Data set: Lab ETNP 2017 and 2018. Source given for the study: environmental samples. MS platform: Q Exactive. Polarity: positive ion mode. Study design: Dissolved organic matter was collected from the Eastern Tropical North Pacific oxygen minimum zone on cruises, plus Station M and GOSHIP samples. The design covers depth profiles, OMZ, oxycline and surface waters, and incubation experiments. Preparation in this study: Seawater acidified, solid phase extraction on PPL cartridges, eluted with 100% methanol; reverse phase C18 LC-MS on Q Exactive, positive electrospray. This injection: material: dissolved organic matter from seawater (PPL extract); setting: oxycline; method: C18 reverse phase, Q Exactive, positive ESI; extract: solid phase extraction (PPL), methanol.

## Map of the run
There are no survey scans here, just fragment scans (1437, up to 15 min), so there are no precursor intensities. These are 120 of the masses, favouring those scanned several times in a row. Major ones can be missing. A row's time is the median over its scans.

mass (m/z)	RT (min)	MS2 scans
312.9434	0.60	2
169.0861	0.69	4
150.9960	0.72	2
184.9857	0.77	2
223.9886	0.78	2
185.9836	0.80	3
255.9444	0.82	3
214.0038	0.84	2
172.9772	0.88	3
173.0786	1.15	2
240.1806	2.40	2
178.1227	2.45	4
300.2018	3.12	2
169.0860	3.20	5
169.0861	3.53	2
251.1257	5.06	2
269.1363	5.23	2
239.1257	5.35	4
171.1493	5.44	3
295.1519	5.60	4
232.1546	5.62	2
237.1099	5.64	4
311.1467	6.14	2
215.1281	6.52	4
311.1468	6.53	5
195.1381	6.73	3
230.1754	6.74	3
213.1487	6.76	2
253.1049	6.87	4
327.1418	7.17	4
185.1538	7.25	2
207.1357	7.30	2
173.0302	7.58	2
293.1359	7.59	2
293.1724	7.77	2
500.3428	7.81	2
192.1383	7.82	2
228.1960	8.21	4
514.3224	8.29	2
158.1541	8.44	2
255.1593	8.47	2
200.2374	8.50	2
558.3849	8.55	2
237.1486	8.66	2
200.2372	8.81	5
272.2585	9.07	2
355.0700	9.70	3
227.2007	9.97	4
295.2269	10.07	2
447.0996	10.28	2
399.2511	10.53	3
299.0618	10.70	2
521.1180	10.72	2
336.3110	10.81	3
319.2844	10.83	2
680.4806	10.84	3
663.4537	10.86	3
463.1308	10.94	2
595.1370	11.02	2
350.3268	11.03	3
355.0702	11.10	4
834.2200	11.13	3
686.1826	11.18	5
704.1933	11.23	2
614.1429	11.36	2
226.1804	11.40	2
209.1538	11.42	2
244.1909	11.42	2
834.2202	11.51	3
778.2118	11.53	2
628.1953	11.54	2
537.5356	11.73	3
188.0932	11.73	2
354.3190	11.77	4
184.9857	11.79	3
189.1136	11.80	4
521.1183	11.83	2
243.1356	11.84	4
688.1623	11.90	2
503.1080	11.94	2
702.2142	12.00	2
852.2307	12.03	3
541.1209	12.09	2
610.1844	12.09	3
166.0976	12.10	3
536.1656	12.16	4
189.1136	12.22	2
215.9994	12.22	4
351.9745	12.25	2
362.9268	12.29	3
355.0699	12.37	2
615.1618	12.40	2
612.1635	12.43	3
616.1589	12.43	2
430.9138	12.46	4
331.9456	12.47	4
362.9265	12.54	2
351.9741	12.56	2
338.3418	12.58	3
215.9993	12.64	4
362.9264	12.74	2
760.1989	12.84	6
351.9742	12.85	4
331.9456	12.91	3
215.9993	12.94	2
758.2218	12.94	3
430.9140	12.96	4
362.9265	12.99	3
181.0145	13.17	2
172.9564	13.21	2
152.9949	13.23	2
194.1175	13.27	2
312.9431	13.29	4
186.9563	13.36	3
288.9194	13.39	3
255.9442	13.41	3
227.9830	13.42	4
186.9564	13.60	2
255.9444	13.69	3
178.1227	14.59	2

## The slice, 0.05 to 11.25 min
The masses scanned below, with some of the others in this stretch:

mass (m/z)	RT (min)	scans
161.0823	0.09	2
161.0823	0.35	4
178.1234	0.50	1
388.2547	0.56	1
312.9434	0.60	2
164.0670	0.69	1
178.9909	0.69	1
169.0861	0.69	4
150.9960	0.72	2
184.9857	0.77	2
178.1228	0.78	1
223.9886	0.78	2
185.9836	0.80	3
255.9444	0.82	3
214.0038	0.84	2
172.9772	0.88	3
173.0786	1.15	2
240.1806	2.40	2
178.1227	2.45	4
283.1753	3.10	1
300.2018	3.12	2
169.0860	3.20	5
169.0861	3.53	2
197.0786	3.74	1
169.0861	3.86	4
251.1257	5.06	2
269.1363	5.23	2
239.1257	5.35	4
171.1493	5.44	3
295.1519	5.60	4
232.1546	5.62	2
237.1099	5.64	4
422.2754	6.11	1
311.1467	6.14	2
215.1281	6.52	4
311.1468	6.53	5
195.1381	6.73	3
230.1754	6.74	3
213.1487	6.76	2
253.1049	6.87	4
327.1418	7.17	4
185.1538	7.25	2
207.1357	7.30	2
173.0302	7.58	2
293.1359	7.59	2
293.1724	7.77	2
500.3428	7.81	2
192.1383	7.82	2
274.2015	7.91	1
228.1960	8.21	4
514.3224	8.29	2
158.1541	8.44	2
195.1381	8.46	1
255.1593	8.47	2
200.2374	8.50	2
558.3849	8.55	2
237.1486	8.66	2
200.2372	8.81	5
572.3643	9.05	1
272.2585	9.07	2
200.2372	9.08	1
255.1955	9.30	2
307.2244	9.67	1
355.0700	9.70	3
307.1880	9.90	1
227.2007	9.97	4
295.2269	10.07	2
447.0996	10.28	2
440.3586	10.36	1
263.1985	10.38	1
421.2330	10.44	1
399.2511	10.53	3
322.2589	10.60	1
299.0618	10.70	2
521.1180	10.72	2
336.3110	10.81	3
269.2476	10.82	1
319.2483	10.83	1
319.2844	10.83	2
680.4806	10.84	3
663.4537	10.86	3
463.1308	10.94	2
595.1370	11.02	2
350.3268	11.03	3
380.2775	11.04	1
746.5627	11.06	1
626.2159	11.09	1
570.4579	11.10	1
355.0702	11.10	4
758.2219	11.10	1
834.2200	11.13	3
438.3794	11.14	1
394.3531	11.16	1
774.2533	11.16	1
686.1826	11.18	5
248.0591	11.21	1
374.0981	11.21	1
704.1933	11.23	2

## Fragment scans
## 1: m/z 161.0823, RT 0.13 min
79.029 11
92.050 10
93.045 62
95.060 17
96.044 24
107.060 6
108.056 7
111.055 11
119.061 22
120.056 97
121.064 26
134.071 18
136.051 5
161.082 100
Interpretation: Ion formula C8H9N4+; adduct and structure open.
Fragment ions: m/z 161.082 C8H9N4+ precursor; m/z 134.071 C7H8N3+; m/z 121.064 C6H7N3+•; m/z 120.056 C6H6N3+; m/z 119.061 C7H7N2+; m/z 108.056 C5H6N3+; m/z 107.060 C6H7N2+; m/z 95.060 C5H7N2+; m/z 93.045 C5H5N2+; m/z 92.050 C6H6N+; m/z 79.029 C4H3N2+

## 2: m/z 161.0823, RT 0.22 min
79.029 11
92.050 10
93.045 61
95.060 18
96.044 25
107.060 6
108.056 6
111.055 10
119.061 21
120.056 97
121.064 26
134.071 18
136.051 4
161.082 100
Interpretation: Ion formula C8H9N4+; adduct and structure open.
Fragment ions: m/z 161.082 C8H9N4+ precursor; m/z 134.071 C7H8N3+; m/z 121.064 C6H7N3+•; m/z 120.056 C6H6N3+; m/z 119.061 C7H7N2+; m/z 108.056 C5H6N3+; m/z 107.060 C6H7N2+; m/z 95.060 C5H7N2+; m/z 93.045 C5H5N2+; m/z 92.050 C6H6N+; m/z 79.029 C4H3N2+

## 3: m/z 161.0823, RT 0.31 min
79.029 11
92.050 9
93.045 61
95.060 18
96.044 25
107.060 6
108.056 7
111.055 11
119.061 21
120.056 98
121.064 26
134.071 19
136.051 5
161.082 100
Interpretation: Ion formula C8H9N4+; adduct and structure open.
Fragment ions: m/z 161.082 C8H9N4+ precursor; m/z 134.071 C7H8N3+; m/z 121.064 C6H7N3+•; m/z 120.056 C6H6N3+; m/z 119.061 C7H7N2+; m/z 108.056 C5H6N3+; m/z 107.060 C6H7N2+; m/z 95.060 C5H7N2+; m/z 93.045 C5H5N2+; m/z 92.050 C6H6N+; m/z 79.029 C4H3N2+

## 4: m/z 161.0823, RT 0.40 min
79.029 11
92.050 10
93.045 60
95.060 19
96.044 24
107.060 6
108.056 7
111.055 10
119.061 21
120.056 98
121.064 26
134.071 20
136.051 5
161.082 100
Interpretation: Ion formula C8H9N4+; adduct and structure open.
Fragment ions: m/z 161.082 C8H9N4+ precursor; m/z 134.071 C7H8N3+; m/z 121.064 C6H7N3+•; m/z 120.056 C6H6N3+; m/z 119.061 C7H7N2+; m/z 108.056 C5H6N3+; m/z 107.060 C6H7N2+; m/z 95.060 C5H7N2+; m/z 93.045 C5H5N2+; m/z 92.050 C6H6N+; m/z 79.029 C4H3N2+

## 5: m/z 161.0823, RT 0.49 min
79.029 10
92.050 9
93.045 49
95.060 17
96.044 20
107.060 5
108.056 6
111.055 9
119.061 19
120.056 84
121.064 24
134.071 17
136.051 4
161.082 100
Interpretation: Ion formula C8H9N4+; adduct and structure open.
Fragment ions: m/z 161.082 C8H9N4+ precursor; m/z 134.071 C7H8N3+; m/z 121.064 C6H7N3+•; m/z 120.056 C6H6N3+; m/z 119.061 C7H7N2+; m/z 108.056 C5H6N3+; m/z 107.060 C6H7N2+; m/z 95.060 C5H7N2+; m/z 93.045 C5H5N2+; m/z 92.050 C6H6N+; m/z 79.029 C4H3N2+

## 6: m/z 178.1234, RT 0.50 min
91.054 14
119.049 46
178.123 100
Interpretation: Ion formula C11H16NO+; adduct and structure open.
Fragment ions: m/z 178.123 C11H16NO+ precursor; m/z 119.049 C8H7O+; m/z 91.054 C7H7+
Candidates for C11H16NO [M]+, with the chance of each: trimethyl(phenacyl)azanium, C[N+](C)(C)CC(=O)c1ccccc1, p=0.14; (2-formylphenyl)methyl-trimethylazanium, C[N+](C)(C)Cc1ccccc1C=O, p=0.09; trimethyl-(4-methylbenzoyl)azanium, Cc1ccc(C(=O)[N+](C)(C)C)cc1, p=0.07; [(E)-2-(4-hydroxyphenyl)ethenyl]-trimethylazanium, C[N+](C)(C)C=Cc1ccc(O)cc1, p=0.06; not listed, p=0.64

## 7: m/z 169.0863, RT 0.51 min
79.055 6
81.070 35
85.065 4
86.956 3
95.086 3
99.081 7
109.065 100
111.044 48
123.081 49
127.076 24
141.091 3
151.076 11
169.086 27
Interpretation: Ion formula C9H13O3+; adduct and structure open.
Fragment ions: m/z 169.086 C9H13O3+ precursor; m/z 151.076 C9H11O2+; m/z 127.076 C7H11O2+; m/z 123.081 C8H11O+; m/z 111.044 C6H7O2+; m/z 109.065 C7H9O+; m/z 99.081 C6H11O+; m/z 85.065 C5H9O+; m/z 81.070 C6H9+; m/z 79.055 C6H7+
Candidates for C9H12O3 [M+H]+, with the chance of each: 3-methyl-2-(3-oxobutyl)-2H-furan-5-one, CC(=O)CCC1OC(=O)C=C1C, p=0.18; Epoxyoxophorone, CC1(C)CC(=O)C2OC2(C)C1=O, p=0.04; 2-(3-oxobutyl)cyclopentane-1,3-dione, CC(=O)CCC1C(=O)CCC1=O, p=0.03; CC(=O)CCC1=C(C)COC1=O (in silico), p=0.03; not listed, p=0.72

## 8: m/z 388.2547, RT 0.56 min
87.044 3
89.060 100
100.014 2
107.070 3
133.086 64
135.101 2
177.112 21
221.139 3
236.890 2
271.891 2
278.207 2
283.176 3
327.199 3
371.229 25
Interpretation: [M+NH4]+ of C16H34O9: Octaethylene glycol, OCCOCCOCCOCCOCCOCCOCCOCCO. Class: Organooxygen compounds.
Fragment ions: m/z 371.229 C16H35O9+; m/z 177.112 C8H17O4+ (*CCOCCOCCOCCO); m/z 133.086 C6H13O3+ (*CCOCCOCCO); m/z 89.060 C4H9O2+ (*CCOCCO)
Candidates for C16H34O9 [M+NH4]+, with the chance of each: Octaethylene glycol, OCCOCCOCCOCCOCCOCCOCCOCCO, p=0.91; not listed, p=0.09

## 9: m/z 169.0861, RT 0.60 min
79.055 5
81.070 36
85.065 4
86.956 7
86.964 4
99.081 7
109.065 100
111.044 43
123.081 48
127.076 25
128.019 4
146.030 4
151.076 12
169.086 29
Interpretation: Ion C9H13O3+, likely [M+H]+ of C9H12O3; structure open.
Fragment ions: m/z 169.086 C9H13O3+ precursor; m/z 151.076 C9H11O2+; m/z 127.076 C7H11O2+; m/z 123.081 C8H11O+; m/z 111.044 C6H7O2+; m/z 109.065 C7H9O+; m/z 99.081 C6H11O+; m/z 85.065 C5H9O+; m/z 81.070 C6H9+; m/z 79.055 C6H7+
Candidates for C9H12O3 [M+H]+, with the chance of each: 3-methyl-2-(3-oxobutyl)-2H-furan-5-one, CC(=O)CCC1OC(=O)C=C1C, p=0.27; 3,5-dimethyl-5-(2-oxopropyl)furan-2-one, CC(=O)CC1(C)C=C(C)C(=O)O1, p=0.14; CC(=O)CCC1=C(C)COC1=O (in silico), p=0.05; not listed, p=0.54

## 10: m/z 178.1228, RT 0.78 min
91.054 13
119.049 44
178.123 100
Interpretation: Ion formula C11H16NO+; adduct and structure open.
Fragment ions: m/z 178.123 C11H16NO+ precursor; m/z 119.049 C8H7O+; m/z 91.054 C7H7+
Candidates for C11H16NO [M]+, with the chance of each: trimethyl(phenacyl)azanium, C[N+](C)(C)CC(=O)c1ccccc1, p=0.18; (2-formylphenyl)methyl-trimethylazanium, C[N+](C)(C)Cc1ccccc1C=O, p=0.05; [(E)-2-(4-hydroxyphenyl)ethenyl]-trimethylazanium, C[N+](C)(C)C=Cc1ccc(O)cc1, p=0.05; not listed, p=0.72

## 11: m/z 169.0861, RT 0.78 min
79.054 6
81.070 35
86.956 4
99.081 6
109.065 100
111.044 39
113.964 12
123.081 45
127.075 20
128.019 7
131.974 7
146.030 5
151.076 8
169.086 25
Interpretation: Ion formula C9H13O3+; adduct and structure open.
Fragment ions: m/z 169.086 C9H13O3+ precursor; m/z 151.076 C9H11O2+; m/z 127.075 C7H11O2+; m/z 123.081 C8H11O+; m/z 111.044 C6H7O2+; m/z 109.065 C7H9O+; m/z 99.081 C6H11O+; m/z 81.070 C6H9+; m/z 79.054 C6H7+

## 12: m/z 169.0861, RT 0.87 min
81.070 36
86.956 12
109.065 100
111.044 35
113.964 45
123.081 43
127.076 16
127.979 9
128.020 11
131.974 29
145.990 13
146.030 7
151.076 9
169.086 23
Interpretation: Ion formula C9H13O3+; adduct and structure open.
Fragment ions: m/z 169.086 C9H13O3+ precursor; m/z 151.076 C9H11O2+; m/z 127.076 C7H11O2+; m/z 123.081 C8H11O+; m/z 111.044 C6H7O2+; m/z 109.065 C7H9O+; m/z 81.070 C6H9+
Candidates for C9H12O3 [M+H]+, with the chance of each: 3,5-dimethyl-5-(2-oxopropyl)furan-2-one, CC(=O)CC1(C)C=C(C)C(=O)O1, p=0.10; CC(=O)CCC1=C(C)COC1=O (in silico), p=0.06; 3-methyl-2-(3-oxobutyl)-2H-furan-5-one, CC(=O)CCC1OC(=O)C=C1C, p=0.05; not listed, p=0.79

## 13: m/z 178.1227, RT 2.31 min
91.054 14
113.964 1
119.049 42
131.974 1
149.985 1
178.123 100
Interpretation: Ion formula C11H16NO+; adduct and structure open.
Fragment ions: m/z 178.123 C11H16NO+ precursor; m/z 119.049 C8H7O+; m/z 91.054 C7H7+
Candidates for C11H16NO [M]+, with the chance of each: trimethyl(phenacyl)azanium, C[N+](C)(C)CC(=O)c1ccccc1, p=0.31; not listed, p=0.69

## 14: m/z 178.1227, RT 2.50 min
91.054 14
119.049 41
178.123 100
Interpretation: Ion formula C11H16NO+; adduct and structure open.
Fragment ions: m/z 178.123 C11H16NO+ precursor; m/z 119.049 C8H7O+; m/z 91.054 C7H7+
Candidates for C11H16NO [M]+, with the chance of each: trimethyl(phenacyl)azanium, C[N+](C)(C)CC(=O)c1ccccc1, p=0.14; (2-formylphenyl)methyl-trimethylazanium, C[N+](C)(C)Cc1ccccc1C=O, p=0.09; trimethyl-(4-methylbenzoyl)azanium, Cc1ccc(C(=O)[N+](C)(C)C)cc1, p=0.07; [(E)-2-(4-hydroxyphenyl)ethenyl]-trimethylazanium, C[N+](C)(C)C=Cc1ccc(O)cc1, p=0.06; not listed, p=0.64

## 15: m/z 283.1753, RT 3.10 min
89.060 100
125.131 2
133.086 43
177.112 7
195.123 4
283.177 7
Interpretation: Likely Hexaethylene glycol, OCCOCCOCCOCCOCCOCCO (C12H26O7, [M+H]+).
Fragment ions: m/z 283.177 C12H27O7+ precursor; m/z 177.112 C8H17O4+ (*CCOCCOCCOCCO); m/z 133.086 C6H13O3+ (*CCOCCOCCO); m/z 89.060 C4H9O2+ (*CCOCCO)
Candidates for C12H26O7 [M+H]+, with the chance of each: Hexaethylene glycol, OCCOCCOCCOCCOCCOCCO, p=0.83; not listed, p=0.17

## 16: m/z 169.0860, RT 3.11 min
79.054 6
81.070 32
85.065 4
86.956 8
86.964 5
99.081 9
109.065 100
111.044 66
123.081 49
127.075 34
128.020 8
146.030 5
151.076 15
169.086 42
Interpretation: Ion formula C9H13O3+; adduct and structure open.
Fragment ions: m/z 169.086 C9H13O3+ precursor; m/z 151.076 C9H11O2+; m/z 127.075 C7H11O2+; m/z 123.081 C8H11O+; m/z 111.044 C6H7O2+; m/z 109.065 C7H9O+; m/z 99.081 C6H11O+; m/z 85.065 C5H9O+; m/z 81.070 C6H9+; m/z 79.054 C6H7+
Candidates for C9H12O3 [M+H]+, with the chance of each: 3-methyl-2-(3-oxobutyl)-2H-furan-5-one, CC(=O)CCC1OC(=O)C=C1C, p=0.18; Epoxyoxophorone, CC1(C)CC(=O)C2OC2(C)C1=O, p=0.04; 2-(3-oxobutyl)cyclopentane-1,3-dione, CC(=O)CCC1C(=O)CCC1=O, p=0.03; CC(=O)CCC1=C(C)COC1=O (in silico), p=0.03; not listed, p=0.72

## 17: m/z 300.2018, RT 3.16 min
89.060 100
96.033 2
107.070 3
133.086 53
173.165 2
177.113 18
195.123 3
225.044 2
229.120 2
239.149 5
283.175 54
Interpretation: Comes out with scan 15, and together they fit one molecule, C12H26O7, as [M+H]+ there and [M+NH4]+ here. [M+NH4]+ of C12H26O7: Hexaethylene glycol, OCCOCCOCCOCCOCCOCCO. Class: Organooxygen compounds.
Fragment ions: m/z 283.175 C12H27O7+; m/z 239.149 C10H23O6+ (*OCCOCCOCCOCCOCCO); m/z 133.086 C6H13O3+ (*CCOCCOCCO); m/z 89.060 C4H9O2+ (*CCOCCO)
Candidates for C12H26O7 [M+NH4]+, with the chance of each: Hexaethylene glycol, OCCOCCOCCOCCOCCOCCO, p=0.94; not listed, p=0.06

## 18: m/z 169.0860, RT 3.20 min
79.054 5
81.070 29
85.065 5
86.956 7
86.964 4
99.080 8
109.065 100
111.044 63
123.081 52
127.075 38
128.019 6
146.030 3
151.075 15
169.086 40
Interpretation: Ion formula C9H13O3+; adduct and structure open.
Fragment ions: m/z 169.086 C9H13O3+ precursor; m/z 151.075 C9H11O2+; m/z 127.075 C7H11O2+; m/z 123.081 C8H11O+; m/z 111.044 C6H7O2+; m/z 109.065 C7H9O+; m/z 99.080 C6H11O+; m/z 85.065 C5H9O+; m/z 81.070 C6H9+; m/z 79.054 C6H7+
Candidates for C9H12O3 [M+H]+, with the chance of each: 3-methyl-2-(3-oxobutyl)-2H-furan-5-one, CC(=O)CCC1OC(=O)C=C1C, p=0.18; Epoxyoxophorone, CC1(C)CC(=O)C2OC2(C)C1=O, p=0.04; 2-(3-oxobutyl)cyclopentane-1,3-dione, CC(=O)CCC1C(=O)CCC1=O, p=0.03; CC(=O)CCC1=C(C)COC1=O (in silico), p=0.03; not listed, p=0.72

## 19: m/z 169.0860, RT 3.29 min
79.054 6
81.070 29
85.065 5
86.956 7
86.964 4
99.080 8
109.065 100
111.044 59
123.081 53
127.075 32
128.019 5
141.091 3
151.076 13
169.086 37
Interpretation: Ion formula C9H13O3+; adduct and structure open.
Fragment ions: m/z 169.086 C9H13O3+ precursor; m/z 151.076 C9H11O2+; m/z 127.075 C7H11O2+; m/z 123.081 C8H11O+; m/z 111.044 C6H7O2+; m/z 109.065 C7H9O+; m/z 99.080 C6H11O+; m/z 85.065 C5H9O+; m/z 81.070 C6H9+; m/z 79.054 C6H7+
Candidates for C9H12O3 [M+H]+, with the chance of each: 3-methyl-2-(3-oxobutyl)-2H-furan-5-one, CC(=O)CCC1OC(=O)C=C1C, p=0.18; Epoxyoxophorone, CC1(C)CC(=O)C2OC2(C)C1=O, p=0.04; 2-(3-oxobutyl)cyclopentane-1,3-dione, CC(=O)CCC1C(=O)CCC1=O, p=0.03; CC(=O)CCC1=C(C)COC1=O (in silico), p=0.03; not listed, p=0.72

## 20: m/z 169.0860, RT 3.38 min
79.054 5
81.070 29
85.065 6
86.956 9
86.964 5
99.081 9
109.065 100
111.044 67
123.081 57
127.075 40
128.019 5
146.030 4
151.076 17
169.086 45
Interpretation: Ion formula C9H13O3+; adduct and structure open.
Fragment ions: m/z 169.086 C9H13O3+ precursor; m/z 151.076 C9H11O2+; m/z 127.075 C7H11O2+; m/z 123.081 C8H11O+; m/z 111.044 C6H7O2+; m/z 109.065 C7H9O+; m/z 99.081 C6H11O+; m/z 85.065 C5H9O+; m/z 81.070 C6H9+; m/z 79.054 C6H7+
Candidates for C9H12O3 [M+H]+, with the chance of each: 3-methyl-2-(3-oxobutyl)-2H-furan-5-one, CC(=O)CCC1OC(=O)C=C1C, p=0.18; Epoxyoxophorone, CC1(C)CC(=O)C2OC2(C)C1=O, p=0.04; 2-(3-oxobutyl)cyclopentane-1,3-dione, CC(=O)CCC1C(=O)CCC1=O, p=0.03; CC(=O)CCC1=C(C)COC1=O (in silico), p=0.03; not listed, p=0.72

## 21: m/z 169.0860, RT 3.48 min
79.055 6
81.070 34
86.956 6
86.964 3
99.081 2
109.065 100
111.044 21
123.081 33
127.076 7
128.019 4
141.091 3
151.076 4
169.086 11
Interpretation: Ion formula C9H13O3+; adduct and structure open.
Fragment ions: m/z 169.086 C9H13O3+ precursor; m/z 127.076 C7H11O2+; m/z 123.081 C8H11O+; m/z 111.044 C6H7O2+; m/z 109.065 C7H9O+; m/z 81.070 C6H9+; m/z 79.055 C6H7+

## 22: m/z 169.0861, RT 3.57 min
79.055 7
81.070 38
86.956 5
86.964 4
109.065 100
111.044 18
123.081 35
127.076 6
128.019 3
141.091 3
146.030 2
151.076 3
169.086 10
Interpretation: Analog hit: Vanylglycol | COc1cc(C(O)CO)ccc1O | [M+H-H2O]+ | delta +2.0157 | +H2. That gives C9H13O3+. The formula is firmer than the structure.
Fragment ions: m/z 169.086 C9H13O3+ precursor; m/z 151.076 C9H11O2+; m/z 127.076 C7H11O2+; m/z 123.081 C8H11O+; m/z 111.044 C6H7O2+; m/z 109.065 C7H9O+; m/z 81.070 C6H9+; m/z 79.055 C6H7+

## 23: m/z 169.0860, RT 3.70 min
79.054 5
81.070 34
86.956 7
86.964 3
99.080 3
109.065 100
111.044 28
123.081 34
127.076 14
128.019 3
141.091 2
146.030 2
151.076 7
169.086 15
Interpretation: Ion C9H13O3+, likely [M+H]+ of C9H12O3; structure open.
Fragment ions: m/z 169.086 C9H13O3+ precursor; m/z 151.076 C9H11O2+; m/z 127.076 C7H11O2+; m/z 123.081 C8H11O+; m/z 111.044 C6H7O2+; m/z 109.065 C7H9O+; m/z 81.070 C6H9+; m/z 79.054 C6H7+
Candidates for C9H12O3 [M+H]+, with the chance of each: 3-methyl-2-(3-oxobutyl)-2H-furan-5-one, CC(=O)CCC1OC(=O)C=C1C, p=0.27; 3,5-dimethyl-5-(2-oxopropyl)furan-2-one, CC(=O)CC1(C)C=C(C)C(=O)O1, p=0.14; CC(=O)CCC1=C(C)COC1=O (in silico), p=0.05; not listed, p=0.54

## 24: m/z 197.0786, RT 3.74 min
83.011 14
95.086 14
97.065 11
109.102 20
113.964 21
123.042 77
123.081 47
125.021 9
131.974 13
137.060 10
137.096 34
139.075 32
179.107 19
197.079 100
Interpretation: Ion C8H14NaO4+, likely [M+Na]+ of C8H14O4; structure open.
Fragment ions: m/z 197.079 C8H14NaO4+ precursor; m/z 139.075 C8H11O2+; m/z 137.060 C8H9O2+; m/z 125.021 C4H6NaO3+; m/z 123.081 C8H11O+; m/z 123.042 C5H8NaO2+; m/z 97.065 C6H9O+; m/z 95.086 C7H11+; m/z 83.011 C2H4NaO2+

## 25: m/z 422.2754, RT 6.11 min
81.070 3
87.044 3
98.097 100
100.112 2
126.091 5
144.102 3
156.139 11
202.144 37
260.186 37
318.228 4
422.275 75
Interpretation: Level 4: C20H40NO8+.
Fragment ions: m/z 422.275 C20H40NO8+ precursor; m/z 260.186 C13H26NO4+; m/z 202.144 C10H20NO3+; m/z 156.139 C9H18NO+

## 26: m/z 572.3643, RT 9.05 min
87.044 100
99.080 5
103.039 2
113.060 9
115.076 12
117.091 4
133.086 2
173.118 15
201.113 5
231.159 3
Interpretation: Ion C26H54NO12+, likely [M+NH4]+ of C26H50O12; structure open.
Fragment ions: m/z 201.113 C10H17O4+; m/z 173.118 C9H17O3+; m/z 117.091 C6H13O2+; m/z 115.076 C6H11O2+; m/z 113.060 C6H9O2+; m/z 99.080 C6H11O+; m/z 87.044 C4H7O2+

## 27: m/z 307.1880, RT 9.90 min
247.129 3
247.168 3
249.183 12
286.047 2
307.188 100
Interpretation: Ion formula C16H28NaO4+; adduct and structure open.
Fragment ions: m/z 307.188 C16H28NaO4+ precursor; m/z 249.183 C14H26NaO2+

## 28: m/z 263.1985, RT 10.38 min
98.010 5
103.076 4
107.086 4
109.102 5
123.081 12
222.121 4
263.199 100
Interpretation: Ion formula C15H28NaO2+; adduct and structure open. This ion alone may not settle the call.
Fragment ions: m/z 263.199 C15H28NaO2+ precursor; m/z 123.081 C8H11O+; m/z 109.102 C8H13+; m/z 107.086 C8H11+; m/z 103.076 C5H11O2+

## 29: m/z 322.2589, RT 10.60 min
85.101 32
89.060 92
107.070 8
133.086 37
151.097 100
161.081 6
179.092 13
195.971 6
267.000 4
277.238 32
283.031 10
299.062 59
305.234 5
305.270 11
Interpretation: Ion C16H36NO5+, likely [M+NH4]+ of C16H32O5; structure open.
Fragment ions: m/z 277.238 C15H33O4+; m/z 179.092 C7H15O5+; m/z 161.081 C7H13O4+; m/z 151.097 C6H15O4+; m/z 133.086 C6H13O3+; m/z 107.070 C4H11O3+; m/z 89.060 C4H9O2+; m/z 85.101 C6H13+
Candidates for C16H32O5 [M+NH4]+, with the chance of each: CCCCCCCCCOCCOCCOCCOC=O (in silico), p=0.16; not listed, p=0.84

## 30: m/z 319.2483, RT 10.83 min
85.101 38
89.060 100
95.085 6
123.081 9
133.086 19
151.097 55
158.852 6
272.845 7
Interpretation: Best ion formula, uncertain: C17H35O5+. This ion alone may not settle the call.
Fragment ions: m/z 151.097 C6H15O4+; m/z 123.081 C8H11O+; m/z 95.085 C7H11+; m/z 85.101 C6H13+

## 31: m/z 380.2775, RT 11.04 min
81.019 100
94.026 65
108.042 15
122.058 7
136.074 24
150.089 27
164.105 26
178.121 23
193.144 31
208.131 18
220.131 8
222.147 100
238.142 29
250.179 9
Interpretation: Ion formula C20H39NNaO4+; adduct and structure open. This ion alone may not settle the call.
Fragment ions: m/z 250.179 C13H25NNaO2+; m/z 238.142 C11H21NNaO3+; m/z 222.147 C11H21NNaO2+; m/z 220.131 C11H19NNaO2+; m/z 208.131 C10H19NNaO2+; m/z 193.144 C9H21O4+; m/z 178.121 C9H17NNaO+; m/z 164.105 C8H15NNaO+; m/z 150.089 C7H13NNaO+; m/z 136.074 C6H11NNaO+; m/z 122.058 C5H9NNaO+; m/z 108.042 C4H7NNaO+; m/z 94.026 C3H5NNaO+

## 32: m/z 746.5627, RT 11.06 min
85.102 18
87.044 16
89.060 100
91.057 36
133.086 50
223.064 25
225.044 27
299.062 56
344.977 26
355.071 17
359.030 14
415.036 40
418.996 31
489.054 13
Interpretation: Best ion formula, uncertain: C37H80NO13+.
Fragment ions: m/z 299.062 C9H15O11+; m/z 133.086 C6H13O3+; m/z 89.060 C4H9O2+; m/z 87.044 C4H7O2+; m/z 85.102 C6H13+
Candidates for C37H76O13 [M+NH4]+, with the chance of each: CCCCCCCCCCCCCOCCOCCOCCOCCOCCOCCOCCOCCOCCOCCOCCOCCO, p=0.18; not listed, p=0.82

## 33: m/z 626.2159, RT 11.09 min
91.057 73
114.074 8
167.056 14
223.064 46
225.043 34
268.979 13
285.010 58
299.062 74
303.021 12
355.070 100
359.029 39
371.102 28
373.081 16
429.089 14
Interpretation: Likely siloxane background ion.

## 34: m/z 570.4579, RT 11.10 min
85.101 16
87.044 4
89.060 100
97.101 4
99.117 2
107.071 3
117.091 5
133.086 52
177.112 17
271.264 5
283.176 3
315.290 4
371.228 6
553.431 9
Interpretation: Ion C29H64NO9+, likely [M+NH4]+ of C29H60O9; structure open.
Fragment ions: m/z 553.431 C29H61O9+; m/z 371.228 C16H35O9+; m/z 271.264 C17H35O2+; m/z 177.112 C8H17O4+; m/z 133.086 C6H13O3+; m/z 117.091 C6H13O2+; m/z 89.060 C4H9O2+; m/z 87.044 C4H7O2+; m/z 85.101 C6H13+
Candidates for C29H60O9 [M+NH4]+, with the chance of each: CCCCCCCCCCCCCOCCOCCOCCOCCOCCOCCOCCOCCO, p=0.24; CCCCCCCCCCCCOCCOCCOCCOCCOCCOCCOCCOCCOC, p=0.04; CC(C)CCCCCCCCCCOCCOCCOCCOCCOCCOCCOCCOCCO, p=0.03; not listed, p=0.69

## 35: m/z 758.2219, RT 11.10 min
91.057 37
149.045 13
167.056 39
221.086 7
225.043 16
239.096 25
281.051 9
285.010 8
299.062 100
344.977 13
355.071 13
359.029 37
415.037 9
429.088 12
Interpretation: Likely siloxane background ion.

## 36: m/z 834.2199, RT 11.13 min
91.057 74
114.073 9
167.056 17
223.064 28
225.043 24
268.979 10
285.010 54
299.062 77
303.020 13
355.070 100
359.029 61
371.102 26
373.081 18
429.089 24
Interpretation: Likely siloxane background ion.

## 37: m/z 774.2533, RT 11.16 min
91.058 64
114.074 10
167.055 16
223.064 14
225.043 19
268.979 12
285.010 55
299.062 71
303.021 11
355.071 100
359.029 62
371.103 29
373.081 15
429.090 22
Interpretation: Likely siloxane background ion.

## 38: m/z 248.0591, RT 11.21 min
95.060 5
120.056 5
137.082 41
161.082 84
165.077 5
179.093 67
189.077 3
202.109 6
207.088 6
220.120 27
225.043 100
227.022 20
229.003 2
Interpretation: By mass alone: 161.082 C8H9N4+. Formula: undetermined. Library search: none.

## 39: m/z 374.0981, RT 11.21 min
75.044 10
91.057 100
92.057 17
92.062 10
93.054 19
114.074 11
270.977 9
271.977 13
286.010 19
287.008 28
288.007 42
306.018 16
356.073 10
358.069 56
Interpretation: By mass alone: 93.054 C3H9O3+, 75.044 C3H7O2+. Formula: undetermined. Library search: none.

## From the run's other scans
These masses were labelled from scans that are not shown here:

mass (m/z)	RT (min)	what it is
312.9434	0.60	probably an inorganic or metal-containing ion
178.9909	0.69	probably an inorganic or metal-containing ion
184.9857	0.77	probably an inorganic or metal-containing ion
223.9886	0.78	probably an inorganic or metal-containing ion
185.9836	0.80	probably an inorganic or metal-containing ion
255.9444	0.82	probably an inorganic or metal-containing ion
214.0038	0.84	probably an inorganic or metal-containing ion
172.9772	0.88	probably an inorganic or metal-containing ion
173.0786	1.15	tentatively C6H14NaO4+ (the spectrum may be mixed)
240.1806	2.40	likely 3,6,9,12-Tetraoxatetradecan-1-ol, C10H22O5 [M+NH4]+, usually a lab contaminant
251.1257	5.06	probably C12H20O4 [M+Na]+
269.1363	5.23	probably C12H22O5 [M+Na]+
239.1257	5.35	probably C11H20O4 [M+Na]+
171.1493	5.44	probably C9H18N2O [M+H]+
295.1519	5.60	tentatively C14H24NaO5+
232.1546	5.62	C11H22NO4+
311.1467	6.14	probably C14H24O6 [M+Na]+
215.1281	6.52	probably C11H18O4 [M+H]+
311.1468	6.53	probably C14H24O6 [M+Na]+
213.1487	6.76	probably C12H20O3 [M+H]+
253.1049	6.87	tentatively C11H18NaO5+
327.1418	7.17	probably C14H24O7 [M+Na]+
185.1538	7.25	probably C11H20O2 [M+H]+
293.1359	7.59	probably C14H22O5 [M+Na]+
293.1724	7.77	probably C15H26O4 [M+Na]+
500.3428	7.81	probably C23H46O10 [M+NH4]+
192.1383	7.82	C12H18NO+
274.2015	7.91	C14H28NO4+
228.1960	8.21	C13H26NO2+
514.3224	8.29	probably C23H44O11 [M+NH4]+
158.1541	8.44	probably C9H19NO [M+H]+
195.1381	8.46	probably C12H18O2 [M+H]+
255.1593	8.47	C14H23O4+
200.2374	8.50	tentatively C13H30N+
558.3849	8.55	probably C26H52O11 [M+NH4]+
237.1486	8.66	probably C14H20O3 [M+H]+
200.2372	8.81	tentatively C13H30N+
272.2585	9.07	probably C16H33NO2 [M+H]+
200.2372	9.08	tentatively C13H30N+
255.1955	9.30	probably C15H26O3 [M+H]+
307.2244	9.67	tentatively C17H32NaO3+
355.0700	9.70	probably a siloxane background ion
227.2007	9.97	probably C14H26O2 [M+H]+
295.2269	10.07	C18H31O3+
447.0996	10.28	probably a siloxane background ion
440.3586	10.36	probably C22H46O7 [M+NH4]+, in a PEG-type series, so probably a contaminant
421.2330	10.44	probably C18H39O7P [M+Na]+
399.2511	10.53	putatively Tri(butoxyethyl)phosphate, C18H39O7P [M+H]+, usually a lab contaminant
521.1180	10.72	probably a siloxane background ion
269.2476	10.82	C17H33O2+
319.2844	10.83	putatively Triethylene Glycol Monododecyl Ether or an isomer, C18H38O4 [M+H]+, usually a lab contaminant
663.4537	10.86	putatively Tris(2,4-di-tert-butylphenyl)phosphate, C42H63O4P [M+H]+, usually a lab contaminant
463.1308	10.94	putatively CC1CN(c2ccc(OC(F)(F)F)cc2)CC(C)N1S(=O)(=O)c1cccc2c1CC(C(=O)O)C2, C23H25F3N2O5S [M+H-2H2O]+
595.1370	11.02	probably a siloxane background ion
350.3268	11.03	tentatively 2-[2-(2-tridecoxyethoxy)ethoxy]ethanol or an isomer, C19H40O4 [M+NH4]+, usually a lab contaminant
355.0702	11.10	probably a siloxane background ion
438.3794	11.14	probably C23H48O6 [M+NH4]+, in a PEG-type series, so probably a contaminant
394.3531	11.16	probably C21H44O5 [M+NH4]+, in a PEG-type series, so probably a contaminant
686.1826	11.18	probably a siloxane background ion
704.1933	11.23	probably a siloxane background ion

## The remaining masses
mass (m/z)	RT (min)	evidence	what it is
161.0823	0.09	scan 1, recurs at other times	C8H9N4+ (perhaps background, or a peak's tail)
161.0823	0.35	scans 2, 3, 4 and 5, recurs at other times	C8H9N4+ (perhaps background, or a peak's tail)
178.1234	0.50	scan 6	C11H16NO+
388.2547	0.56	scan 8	Octaethylene glycol, C16H34O9 [M+NH4]+, usually a lab contaminant
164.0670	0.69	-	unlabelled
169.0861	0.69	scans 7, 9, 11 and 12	probably C9H12O3 [M+H]+
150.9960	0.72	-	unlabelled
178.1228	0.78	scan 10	C11H16NO+
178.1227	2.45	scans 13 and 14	C11H16NO+
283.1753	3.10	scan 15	likely Hexaethylene glycol, C12H26O7 [M+H]+, usually a lab contaminant
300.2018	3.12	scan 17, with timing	probably [M+NH4]+ of the molecule that gives 283.1753 (likely Hexaethylene glycol), usually a lab contaminant
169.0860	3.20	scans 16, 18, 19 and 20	C9H13O3+
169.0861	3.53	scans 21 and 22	C9H13O3+
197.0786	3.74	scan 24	probably C8H14O4 [M+Na]+
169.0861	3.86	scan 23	probably C9H12O3 [M+H]+
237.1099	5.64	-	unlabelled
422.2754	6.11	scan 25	C20H40NO8+
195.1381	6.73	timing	probably [M+H-H2O]+ of the molecule that gives 213.1487 (C12H20O3)
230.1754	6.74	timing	probably [M+NH4]+ of the molecule that gives 213.1487 (C12H20O3)
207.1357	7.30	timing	probably [M+Na]+ of the molecule that gives 185.1538 (C11H20O2)
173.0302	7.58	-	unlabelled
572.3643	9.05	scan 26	probably C26H50O12 [M+NH4]+
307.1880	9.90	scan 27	C16H28NaO4+
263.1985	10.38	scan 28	probably C15H28NaO2+
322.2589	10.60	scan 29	probably C16H32O5 [M+NH4]+
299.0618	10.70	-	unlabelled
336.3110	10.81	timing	probably [M+NH4]+ of the molecule that gives 319.2844 (putatively Triethylene Glycol Monododecyl Ether or an isomer), usually a lab contaminant
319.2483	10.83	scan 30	tentatively C17H35O5+
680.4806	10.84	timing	probably [M+NH4]+ of the molecule that gives 663.4537 (putatively Tris(2,4-di-tert-butylphenyl)phosphate), usually a lab contaminant
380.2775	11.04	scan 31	probably C20H39NNaO4+
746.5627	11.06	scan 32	tentatively C37H80NO13+
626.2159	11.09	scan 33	probably a siloxane background ion
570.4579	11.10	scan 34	probably C29H60O9 [M+NH4]+, in a PEG-type series, so probably a contaminant
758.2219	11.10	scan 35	probably a siloxane background ion
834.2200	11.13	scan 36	probably a siloxane background ion
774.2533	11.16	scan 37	probably a siloxane background ion
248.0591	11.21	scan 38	unlabelled
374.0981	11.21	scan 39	unlabelled

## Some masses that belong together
- At 3.10 min, 2 masses probably come from one molecule, likely Hexaethylene glycol (C12H26O7), usually a lab contaminant: 283.1753 [M+H]+ and 300.2018 [M+NH4]+.
- At 6.76 min, 3 masses probably come from one molecule, C12H20O3: 213.1487 [M+H]+, 230.1754 [M+NH4]+ and 195.1381 [M+H-H2O]+.
- At 7.25 min, 2 masses probably come from one molecule, C11H20O2: 185.1538 [M+H]+ and 207.1357 [M+Na]+.
- At 10.83 min, 2 masses probably come from one molecule, putatively Triethylene Glycol Monododecyl Ether or an isomer (C18H38O4), usually a lab contaminant: 319.2844 [M+H]+ and 336.3110 [M+NH4]+.
- At 10.86 min, 2 masses probably come from one molecule, putatively Tris(2,4-di-tert-butylphenyl)phosphate (C42H63O4P), usually a lab contaminant: 663.4537 [M+H]+ and 680.4806 [M+NH4]+.